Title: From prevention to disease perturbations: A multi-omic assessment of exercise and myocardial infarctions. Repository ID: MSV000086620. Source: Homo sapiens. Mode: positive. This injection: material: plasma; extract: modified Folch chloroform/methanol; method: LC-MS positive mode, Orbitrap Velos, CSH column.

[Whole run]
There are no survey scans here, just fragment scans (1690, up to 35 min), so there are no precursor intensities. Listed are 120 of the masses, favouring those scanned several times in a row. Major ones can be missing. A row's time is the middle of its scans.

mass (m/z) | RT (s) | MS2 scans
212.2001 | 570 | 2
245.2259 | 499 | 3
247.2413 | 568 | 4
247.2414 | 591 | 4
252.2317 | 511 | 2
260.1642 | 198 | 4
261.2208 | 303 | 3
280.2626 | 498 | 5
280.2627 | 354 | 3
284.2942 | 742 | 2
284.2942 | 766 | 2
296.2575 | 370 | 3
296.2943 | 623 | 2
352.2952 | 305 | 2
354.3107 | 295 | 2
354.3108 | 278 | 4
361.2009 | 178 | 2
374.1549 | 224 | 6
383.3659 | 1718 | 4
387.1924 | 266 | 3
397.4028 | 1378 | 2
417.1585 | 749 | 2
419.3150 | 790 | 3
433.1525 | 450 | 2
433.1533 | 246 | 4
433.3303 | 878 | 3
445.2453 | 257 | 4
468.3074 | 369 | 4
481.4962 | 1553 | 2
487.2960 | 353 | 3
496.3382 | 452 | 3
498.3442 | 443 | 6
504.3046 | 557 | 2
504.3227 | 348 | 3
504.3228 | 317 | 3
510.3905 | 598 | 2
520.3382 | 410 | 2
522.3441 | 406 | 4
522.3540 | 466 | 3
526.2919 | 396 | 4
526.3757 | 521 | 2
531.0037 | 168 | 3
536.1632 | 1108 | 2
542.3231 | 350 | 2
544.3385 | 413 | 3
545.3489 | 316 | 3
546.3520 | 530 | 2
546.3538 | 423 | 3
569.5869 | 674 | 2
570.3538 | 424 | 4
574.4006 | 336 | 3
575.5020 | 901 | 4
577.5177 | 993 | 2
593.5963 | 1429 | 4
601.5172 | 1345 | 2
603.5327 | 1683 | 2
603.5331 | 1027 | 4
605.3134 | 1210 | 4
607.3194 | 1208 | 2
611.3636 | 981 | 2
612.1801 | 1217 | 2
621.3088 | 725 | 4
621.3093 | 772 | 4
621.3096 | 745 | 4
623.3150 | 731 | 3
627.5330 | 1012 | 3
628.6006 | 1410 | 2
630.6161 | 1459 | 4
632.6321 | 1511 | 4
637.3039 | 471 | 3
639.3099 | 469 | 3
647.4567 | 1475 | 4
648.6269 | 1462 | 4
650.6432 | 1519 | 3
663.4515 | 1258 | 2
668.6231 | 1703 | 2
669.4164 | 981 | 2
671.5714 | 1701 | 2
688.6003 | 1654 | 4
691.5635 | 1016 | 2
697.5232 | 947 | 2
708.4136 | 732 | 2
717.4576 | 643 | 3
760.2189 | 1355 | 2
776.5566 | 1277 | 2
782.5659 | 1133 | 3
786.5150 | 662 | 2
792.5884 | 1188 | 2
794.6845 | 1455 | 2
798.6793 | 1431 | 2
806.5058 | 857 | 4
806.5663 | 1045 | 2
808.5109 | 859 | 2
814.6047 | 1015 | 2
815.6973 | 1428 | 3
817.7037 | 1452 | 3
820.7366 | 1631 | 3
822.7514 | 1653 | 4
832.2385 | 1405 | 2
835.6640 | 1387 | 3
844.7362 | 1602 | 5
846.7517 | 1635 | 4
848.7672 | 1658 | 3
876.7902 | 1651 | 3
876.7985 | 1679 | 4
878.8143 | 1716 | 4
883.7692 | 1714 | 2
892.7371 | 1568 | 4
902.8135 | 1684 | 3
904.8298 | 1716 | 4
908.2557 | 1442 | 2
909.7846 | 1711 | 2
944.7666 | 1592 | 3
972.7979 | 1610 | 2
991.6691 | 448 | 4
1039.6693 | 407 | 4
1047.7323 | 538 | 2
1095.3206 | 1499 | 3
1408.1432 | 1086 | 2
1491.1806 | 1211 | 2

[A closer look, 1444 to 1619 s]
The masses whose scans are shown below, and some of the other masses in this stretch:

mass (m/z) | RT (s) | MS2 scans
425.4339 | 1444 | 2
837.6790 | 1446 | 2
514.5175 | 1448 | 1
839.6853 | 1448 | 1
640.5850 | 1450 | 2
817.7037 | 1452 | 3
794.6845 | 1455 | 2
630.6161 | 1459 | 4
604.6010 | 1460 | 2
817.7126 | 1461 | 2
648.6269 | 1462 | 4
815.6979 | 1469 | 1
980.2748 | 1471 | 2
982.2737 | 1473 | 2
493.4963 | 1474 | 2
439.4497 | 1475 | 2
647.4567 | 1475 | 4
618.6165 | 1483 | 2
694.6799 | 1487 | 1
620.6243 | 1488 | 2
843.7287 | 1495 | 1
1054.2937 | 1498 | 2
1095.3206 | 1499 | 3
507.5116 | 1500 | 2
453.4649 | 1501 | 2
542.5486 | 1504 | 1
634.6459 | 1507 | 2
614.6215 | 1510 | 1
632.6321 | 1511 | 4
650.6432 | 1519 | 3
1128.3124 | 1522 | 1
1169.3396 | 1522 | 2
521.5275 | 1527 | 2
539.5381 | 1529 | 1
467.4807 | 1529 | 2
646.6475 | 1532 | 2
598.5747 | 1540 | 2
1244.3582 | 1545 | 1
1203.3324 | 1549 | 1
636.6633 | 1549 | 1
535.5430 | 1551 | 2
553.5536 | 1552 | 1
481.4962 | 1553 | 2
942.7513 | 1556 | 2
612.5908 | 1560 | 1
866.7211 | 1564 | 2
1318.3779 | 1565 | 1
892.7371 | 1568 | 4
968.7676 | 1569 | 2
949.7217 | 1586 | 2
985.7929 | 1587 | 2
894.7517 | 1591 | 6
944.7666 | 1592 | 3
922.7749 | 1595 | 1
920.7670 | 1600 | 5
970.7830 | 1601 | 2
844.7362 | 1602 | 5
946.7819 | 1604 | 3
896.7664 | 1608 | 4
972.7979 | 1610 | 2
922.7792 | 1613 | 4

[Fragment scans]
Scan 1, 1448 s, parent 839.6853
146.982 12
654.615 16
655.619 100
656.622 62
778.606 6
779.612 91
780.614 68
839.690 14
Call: A weak lead: SM 42:1;O2, C47H95N2O6P, [M+Na]+. What was isolated is the M+2 isotope of that ion.

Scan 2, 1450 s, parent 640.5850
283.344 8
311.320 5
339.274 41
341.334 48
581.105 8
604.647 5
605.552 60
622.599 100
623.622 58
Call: Ion formula probably C39H78NO5+. Much of the strong signal is not assigned to this ion.

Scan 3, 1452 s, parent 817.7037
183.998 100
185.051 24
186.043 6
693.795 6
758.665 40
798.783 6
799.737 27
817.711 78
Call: Ion formula probably C47H96N2O6P+. What was isolated is the M+2 isotope of that ion.

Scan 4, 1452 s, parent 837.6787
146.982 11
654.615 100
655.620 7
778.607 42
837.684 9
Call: Probably SM 42:1;O2, C47H95N2O6P, as [M+Na]+.
Fragment ions:
146.982 C2H5NaO4P+
654.615 C42H81NNaO2+
778.607 C44H86NNaO6P+ (loss of C3H9N)
837.684 C47H95N2NaO6P+ precursor

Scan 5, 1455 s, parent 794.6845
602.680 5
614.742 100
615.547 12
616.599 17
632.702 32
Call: Ion formula C48H92NO7+; adduct and structure open. This scan alone may not settle the call. Much of the strong signal is not assigned to this ion.

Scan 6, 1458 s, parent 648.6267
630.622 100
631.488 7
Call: Ion formula C42H82NO3+; adduct and structure open. This scan alone may not settle the call.

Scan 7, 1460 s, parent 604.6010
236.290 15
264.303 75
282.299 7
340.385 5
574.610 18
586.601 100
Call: Ion formula C40H78NO2+; adduct and structure open. This scan alone may not settle the call. Much of the strong signal is not assigned to this ion.

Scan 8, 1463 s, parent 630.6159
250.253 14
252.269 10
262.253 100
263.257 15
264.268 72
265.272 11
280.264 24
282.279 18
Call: Cer 42:2;O2, C42H81NO3, [M+H-H2O]+; ceramide by its class-specific fragments.
Fragment ions:
250.253 C17H32N+
252.269 C17H34N+
262.253 C18H32N+
264.268 C18H34N+
280.264 C18H34NO+
282.279 C18H36NO+

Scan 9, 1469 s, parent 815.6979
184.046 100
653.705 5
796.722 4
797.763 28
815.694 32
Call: Ion formula probably C47H96N2O6P+.

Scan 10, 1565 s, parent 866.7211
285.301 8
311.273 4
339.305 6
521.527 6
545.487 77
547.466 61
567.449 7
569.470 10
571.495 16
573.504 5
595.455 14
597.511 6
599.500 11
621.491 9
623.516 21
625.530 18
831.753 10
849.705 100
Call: Ion formula C55H96NO6+; adduct and structure open.

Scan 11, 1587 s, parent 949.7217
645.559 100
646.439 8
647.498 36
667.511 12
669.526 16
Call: Ion formula probably C61H98NaO6+.
Fragment ions:
647.498 C41H68NaO4+
669.526 C46H69O3+

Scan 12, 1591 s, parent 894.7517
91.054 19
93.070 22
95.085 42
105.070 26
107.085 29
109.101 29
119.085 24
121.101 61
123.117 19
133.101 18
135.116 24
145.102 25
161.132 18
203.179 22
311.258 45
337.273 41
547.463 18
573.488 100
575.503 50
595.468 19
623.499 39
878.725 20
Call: Ion formula probably C57H100NO6+.
Fragment ions:
91.054 C7H7+
93.070 C7H9+
95.085 C7H11+
105.070 C8H9+
107.085 C8H11+
109.101 C8H13+
119.085 C9H11+
121.101 C9H13+
123.117 C9H15+
133.101 C10H13+
135.116 C10H15+
145.102 C11H13+
161.132 C12H17+
203.179 C15H23+
311.258 C19H35O3+
337.273 C21H37O3+
573.488 C37H65O4+
575.503 C37H67O4+
878.725 C56H96NO6+ (loss of CH4)

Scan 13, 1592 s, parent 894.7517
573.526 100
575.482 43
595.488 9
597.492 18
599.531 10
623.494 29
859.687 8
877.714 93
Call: Ion formula C57H100NO6+; adduct and structure open. Likely class: Glycerolipids.
Fragment ions:
575.482 C40H63O2+

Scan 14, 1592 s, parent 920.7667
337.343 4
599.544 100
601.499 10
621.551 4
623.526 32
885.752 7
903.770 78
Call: Ion formula probably C59H102NO6+.
Fragment ions:
599.544 C43H69N+•
601.499 C42H65O2+
623.526 C38H71O6+

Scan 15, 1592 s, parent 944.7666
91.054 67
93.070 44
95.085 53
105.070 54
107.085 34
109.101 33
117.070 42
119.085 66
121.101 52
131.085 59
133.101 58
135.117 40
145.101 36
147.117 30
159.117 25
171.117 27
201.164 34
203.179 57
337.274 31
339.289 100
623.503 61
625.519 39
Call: Ion C61H102NO6+, likely [M+NH4]+ of C61H98O6; structure open. Likely class: Glycerolipids.
Fragment ions:
91.054 C7H7+
93.070 C7H9+
95.085 C7H11+
105.070 C8H9+
107.085 C8H11+
109.101 C8H13+
117.070 C9H9+
119.085 C9H11+
121.101 C9H13+
131.085 C10H11+
133.101 C10H13+
135.117 C10H15+
145.101 C11H13+
147.117 C11H15+
159.117 C12H15+
171.117 C13H15+
201.164 C15H21+
203.179 C15H23+
337.274 C21H37O3+
339.289 C21H39O3+
623.503 C41H67O4+
625.519 C41H69O4+

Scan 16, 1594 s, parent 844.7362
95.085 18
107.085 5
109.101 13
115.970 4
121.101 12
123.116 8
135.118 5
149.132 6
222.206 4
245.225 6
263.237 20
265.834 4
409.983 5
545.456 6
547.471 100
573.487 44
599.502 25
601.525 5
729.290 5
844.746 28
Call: [M+NH4]+ of TG 50:4, C53H94O6 (rule-based lipid annotation).
Fragment ions:
95.085 C7H11+
107.085 C8H11+
109.101 C8H13+
121.101 C9H13+
123.116 C9H15+
135.118 C10H15+
149.132 C11H17+
245.225 C18H29+
263.237 C18H31O+
545.456 C35H61O4+
547.471 C35H63O4+
573.487 C37H65O4+
599.502 C39H67O4+
844.746 C53H98NO6+ precursor

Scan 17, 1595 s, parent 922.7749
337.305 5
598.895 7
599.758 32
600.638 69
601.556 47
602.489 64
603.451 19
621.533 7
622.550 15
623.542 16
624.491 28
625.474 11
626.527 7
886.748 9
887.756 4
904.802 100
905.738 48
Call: Ion formula probably C59H102NO6+. What was isolated is the M+2 isotope of that ion.

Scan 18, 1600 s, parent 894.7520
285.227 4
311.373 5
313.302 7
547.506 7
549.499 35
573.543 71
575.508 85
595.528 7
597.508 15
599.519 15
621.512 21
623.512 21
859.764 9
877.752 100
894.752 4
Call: Ion formula C57H100NO6+; adduct and structure open. Likely class: Glycerolipids.
Fragment ions:
573.543 C35H73O5+
595.528 C37H71O5+
597.508 C36H69O6+
621.512 C41H67NO3+•
623.512 C37H69NO6+•
877.752 C57H99NO5+•
894.752 C57H100NO6+ precursor

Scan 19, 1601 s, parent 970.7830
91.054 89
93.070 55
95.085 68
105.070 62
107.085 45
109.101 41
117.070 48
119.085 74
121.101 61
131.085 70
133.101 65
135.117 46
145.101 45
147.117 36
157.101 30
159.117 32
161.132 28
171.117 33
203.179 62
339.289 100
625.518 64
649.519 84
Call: Level 3: TG 60:11 | C63H100O6 | [M+NH4]+.
Fragment ions:
91.054 C7H7+
93.070 C7H9+
95.085 C7H11+
105.070 C8H9+
107.085 C8H11+
109.101 C8H13+
117.070 C9H9+
119.085 C9H11+
121.101 C9H13+
131.085 C10H11+
133.101 C10H13+
135.117 C10H15+
145.101 C11H13+
147.117 C11H15+
157.101 C12H13+
159.117 C12H15+
161.132 C12H17+
171.117 C13H15+
203.179 C15H23+
339.289 C21H39O3+
625.518 C41H69O4+
649.519 C43H69O4+

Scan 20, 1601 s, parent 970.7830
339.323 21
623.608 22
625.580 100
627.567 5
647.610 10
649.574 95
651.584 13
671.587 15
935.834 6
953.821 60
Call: Ion formula probably C63H104NO6+.
Fragment ions:
625.580 C42H75NO2+•
649.574 C41H77O5+
651.584 C48H75+
671.587 C43H77NO4+•

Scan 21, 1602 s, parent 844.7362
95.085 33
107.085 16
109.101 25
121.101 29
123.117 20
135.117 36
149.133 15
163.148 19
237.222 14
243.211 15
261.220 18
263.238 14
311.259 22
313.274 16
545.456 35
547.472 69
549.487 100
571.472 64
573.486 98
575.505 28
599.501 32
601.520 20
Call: [M+NH4]+ of TG 50:4, C53H94O6 (rule-based lipid annotation).
Fragment ions:
95.085 C7H11+
107.085 C8H11+
109.101 C8H13+
121.101 C9H13+
123.117 C9H15+
135.117 C10H15+
149.133 C11H17+
163.148 C12H19+
237.222 C16H29O+
243.211 C18H27+
261.220 C18H29O+
311.259 C19H35O3+
313.274 C19H37O3+
545.456 C35H61O4+
547.472 C35H63O4+
549.487 C35H65O4+
571.472 C37H63O4+
573.486 C37H65O4+
575.505 C37H67O4+
599.501 C39H67O4+
601.520 C39H69O4+

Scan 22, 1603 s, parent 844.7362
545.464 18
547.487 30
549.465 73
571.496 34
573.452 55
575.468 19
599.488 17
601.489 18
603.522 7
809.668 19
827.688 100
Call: Ion formula probably C53H98NO6+. Much of the strong signal is not assigned to this ion.

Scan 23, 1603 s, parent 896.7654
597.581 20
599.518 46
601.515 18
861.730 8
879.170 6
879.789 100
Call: Ion formula C57H102NO6+; adduct and structure open. This scan alone may not settle the call. Much of the strong signal is not assigned to this ion.

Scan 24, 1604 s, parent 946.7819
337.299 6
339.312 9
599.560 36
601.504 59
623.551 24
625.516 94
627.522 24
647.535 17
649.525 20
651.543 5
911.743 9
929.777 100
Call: Ion formula probably C61H104NO6+.

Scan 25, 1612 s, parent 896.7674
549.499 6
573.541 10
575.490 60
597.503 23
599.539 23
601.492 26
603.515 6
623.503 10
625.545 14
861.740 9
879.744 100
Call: Ion formula C57H102NO6+; adduct and structure open. Likely class: Glycerolipids.
Fragment ions:
573.541 C42H69+
575.490 C36H65NO4+•
599.539 C40H71O3+
623.503 C41H67O4+
879.744 C57H99O6+ (loss of NH3)

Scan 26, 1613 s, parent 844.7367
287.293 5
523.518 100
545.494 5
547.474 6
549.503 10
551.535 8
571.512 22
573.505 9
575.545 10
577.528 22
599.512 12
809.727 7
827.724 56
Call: Ion formula probably C53H98NO6+.

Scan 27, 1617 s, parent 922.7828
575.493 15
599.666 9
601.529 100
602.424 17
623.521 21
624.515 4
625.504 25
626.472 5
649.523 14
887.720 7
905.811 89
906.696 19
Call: Ion formula probably C59H104NO6+.

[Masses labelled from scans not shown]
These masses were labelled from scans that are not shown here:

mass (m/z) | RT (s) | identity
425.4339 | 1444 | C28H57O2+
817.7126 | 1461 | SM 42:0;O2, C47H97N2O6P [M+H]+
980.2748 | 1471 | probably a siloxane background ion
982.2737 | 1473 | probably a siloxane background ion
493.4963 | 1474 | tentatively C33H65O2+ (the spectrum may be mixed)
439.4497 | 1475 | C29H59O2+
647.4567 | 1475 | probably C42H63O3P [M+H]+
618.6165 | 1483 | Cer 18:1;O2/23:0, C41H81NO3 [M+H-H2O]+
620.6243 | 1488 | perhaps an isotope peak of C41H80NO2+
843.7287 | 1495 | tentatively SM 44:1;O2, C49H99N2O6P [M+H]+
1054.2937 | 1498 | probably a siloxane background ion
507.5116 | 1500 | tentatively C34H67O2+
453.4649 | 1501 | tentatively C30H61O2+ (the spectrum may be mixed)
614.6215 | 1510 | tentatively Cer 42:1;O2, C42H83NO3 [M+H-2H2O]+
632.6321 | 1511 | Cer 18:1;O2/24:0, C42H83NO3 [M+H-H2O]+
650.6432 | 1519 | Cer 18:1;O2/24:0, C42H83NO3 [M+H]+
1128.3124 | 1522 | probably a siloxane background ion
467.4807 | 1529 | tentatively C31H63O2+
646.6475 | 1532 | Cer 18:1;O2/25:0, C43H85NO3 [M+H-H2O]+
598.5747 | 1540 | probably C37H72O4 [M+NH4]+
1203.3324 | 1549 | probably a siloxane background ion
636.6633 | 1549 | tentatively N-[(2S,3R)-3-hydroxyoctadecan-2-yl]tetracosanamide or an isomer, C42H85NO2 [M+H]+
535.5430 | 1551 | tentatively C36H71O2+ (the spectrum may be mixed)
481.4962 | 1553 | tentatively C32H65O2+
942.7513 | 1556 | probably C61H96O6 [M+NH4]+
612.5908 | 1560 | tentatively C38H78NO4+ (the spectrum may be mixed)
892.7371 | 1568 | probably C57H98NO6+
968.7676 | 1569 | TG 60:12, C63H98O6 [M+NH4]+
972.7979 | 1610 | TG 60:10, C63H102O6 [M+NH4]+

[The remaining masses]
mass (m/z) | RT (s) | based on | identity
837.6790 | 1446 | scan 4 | likely SM 42:1;O2, C47H95N2O6P [M+Na]+
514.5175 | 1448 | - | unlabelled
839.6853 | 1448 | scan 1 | perhaps an isotope peak of C47H95N2NaO6P+
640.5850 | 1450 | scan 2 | tentatively C39H78NO5+ (the spectrum may be mixed)
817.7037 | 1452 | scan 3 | perhaps an isotope peak of C47H96N2O6P+
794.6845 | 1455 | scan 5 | probably C48H92NO7+ (the spectrum may be mixed)
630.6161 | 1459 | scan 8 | Cer 42:2;O2, C42H81NO3 [M+H-H2O]+
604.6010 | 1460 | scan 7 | probably C40H78NO2+ (the spectrum may be mixed)
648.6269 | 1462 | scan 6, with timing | probably [M+H]+ of the molecule that gives 630.6161 (Cer 42:2;O2)
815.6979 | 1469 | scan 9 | tentatively C47H96N2O6P+
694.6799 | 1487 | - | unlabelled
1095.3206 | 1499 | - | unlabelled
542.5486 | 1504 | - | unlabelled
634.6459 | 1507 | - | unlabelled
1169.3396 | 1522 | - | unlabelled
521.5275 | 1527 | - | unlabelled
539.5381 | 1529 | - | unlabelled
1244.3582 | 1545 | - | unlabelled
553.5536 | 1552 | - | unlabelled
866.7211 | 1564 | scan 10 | probably C55H96NO6+
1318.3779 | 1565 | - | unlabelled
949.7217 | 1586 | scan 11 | tentatively C61H98NaO6+
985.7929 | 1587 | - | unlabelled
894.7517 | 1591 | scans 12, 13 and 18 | tentatively C57H100NO6+
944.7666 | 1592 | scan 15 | probably C61H98O6 [M+NH4]+
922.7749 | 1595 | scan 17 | perhaps an isotope peak of C59H102NO6+
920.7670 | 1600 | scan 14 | tentatively C59H102NO6+
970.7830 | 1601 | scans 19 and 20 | TG 60:11, C63H100O6 [M+NH4]+
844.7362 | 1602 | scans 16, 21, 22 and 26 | TG 50:4, C53H94O6 [M+NH4]+
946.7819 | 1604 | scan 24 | tentatively C61H104NO6+
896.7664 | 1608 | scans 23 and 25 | probably C57H102NO6+ (the spectrum may be mixed)
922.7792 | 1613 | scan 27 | tentatively C59H104NO6+

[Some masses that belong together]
- At 1459 s, 2 masses probably come from one molecule, Cer 42:2;O2 (C42H81NO3): 630.6161 [M+H-H2O]+ and 648.6269 [M+H]+.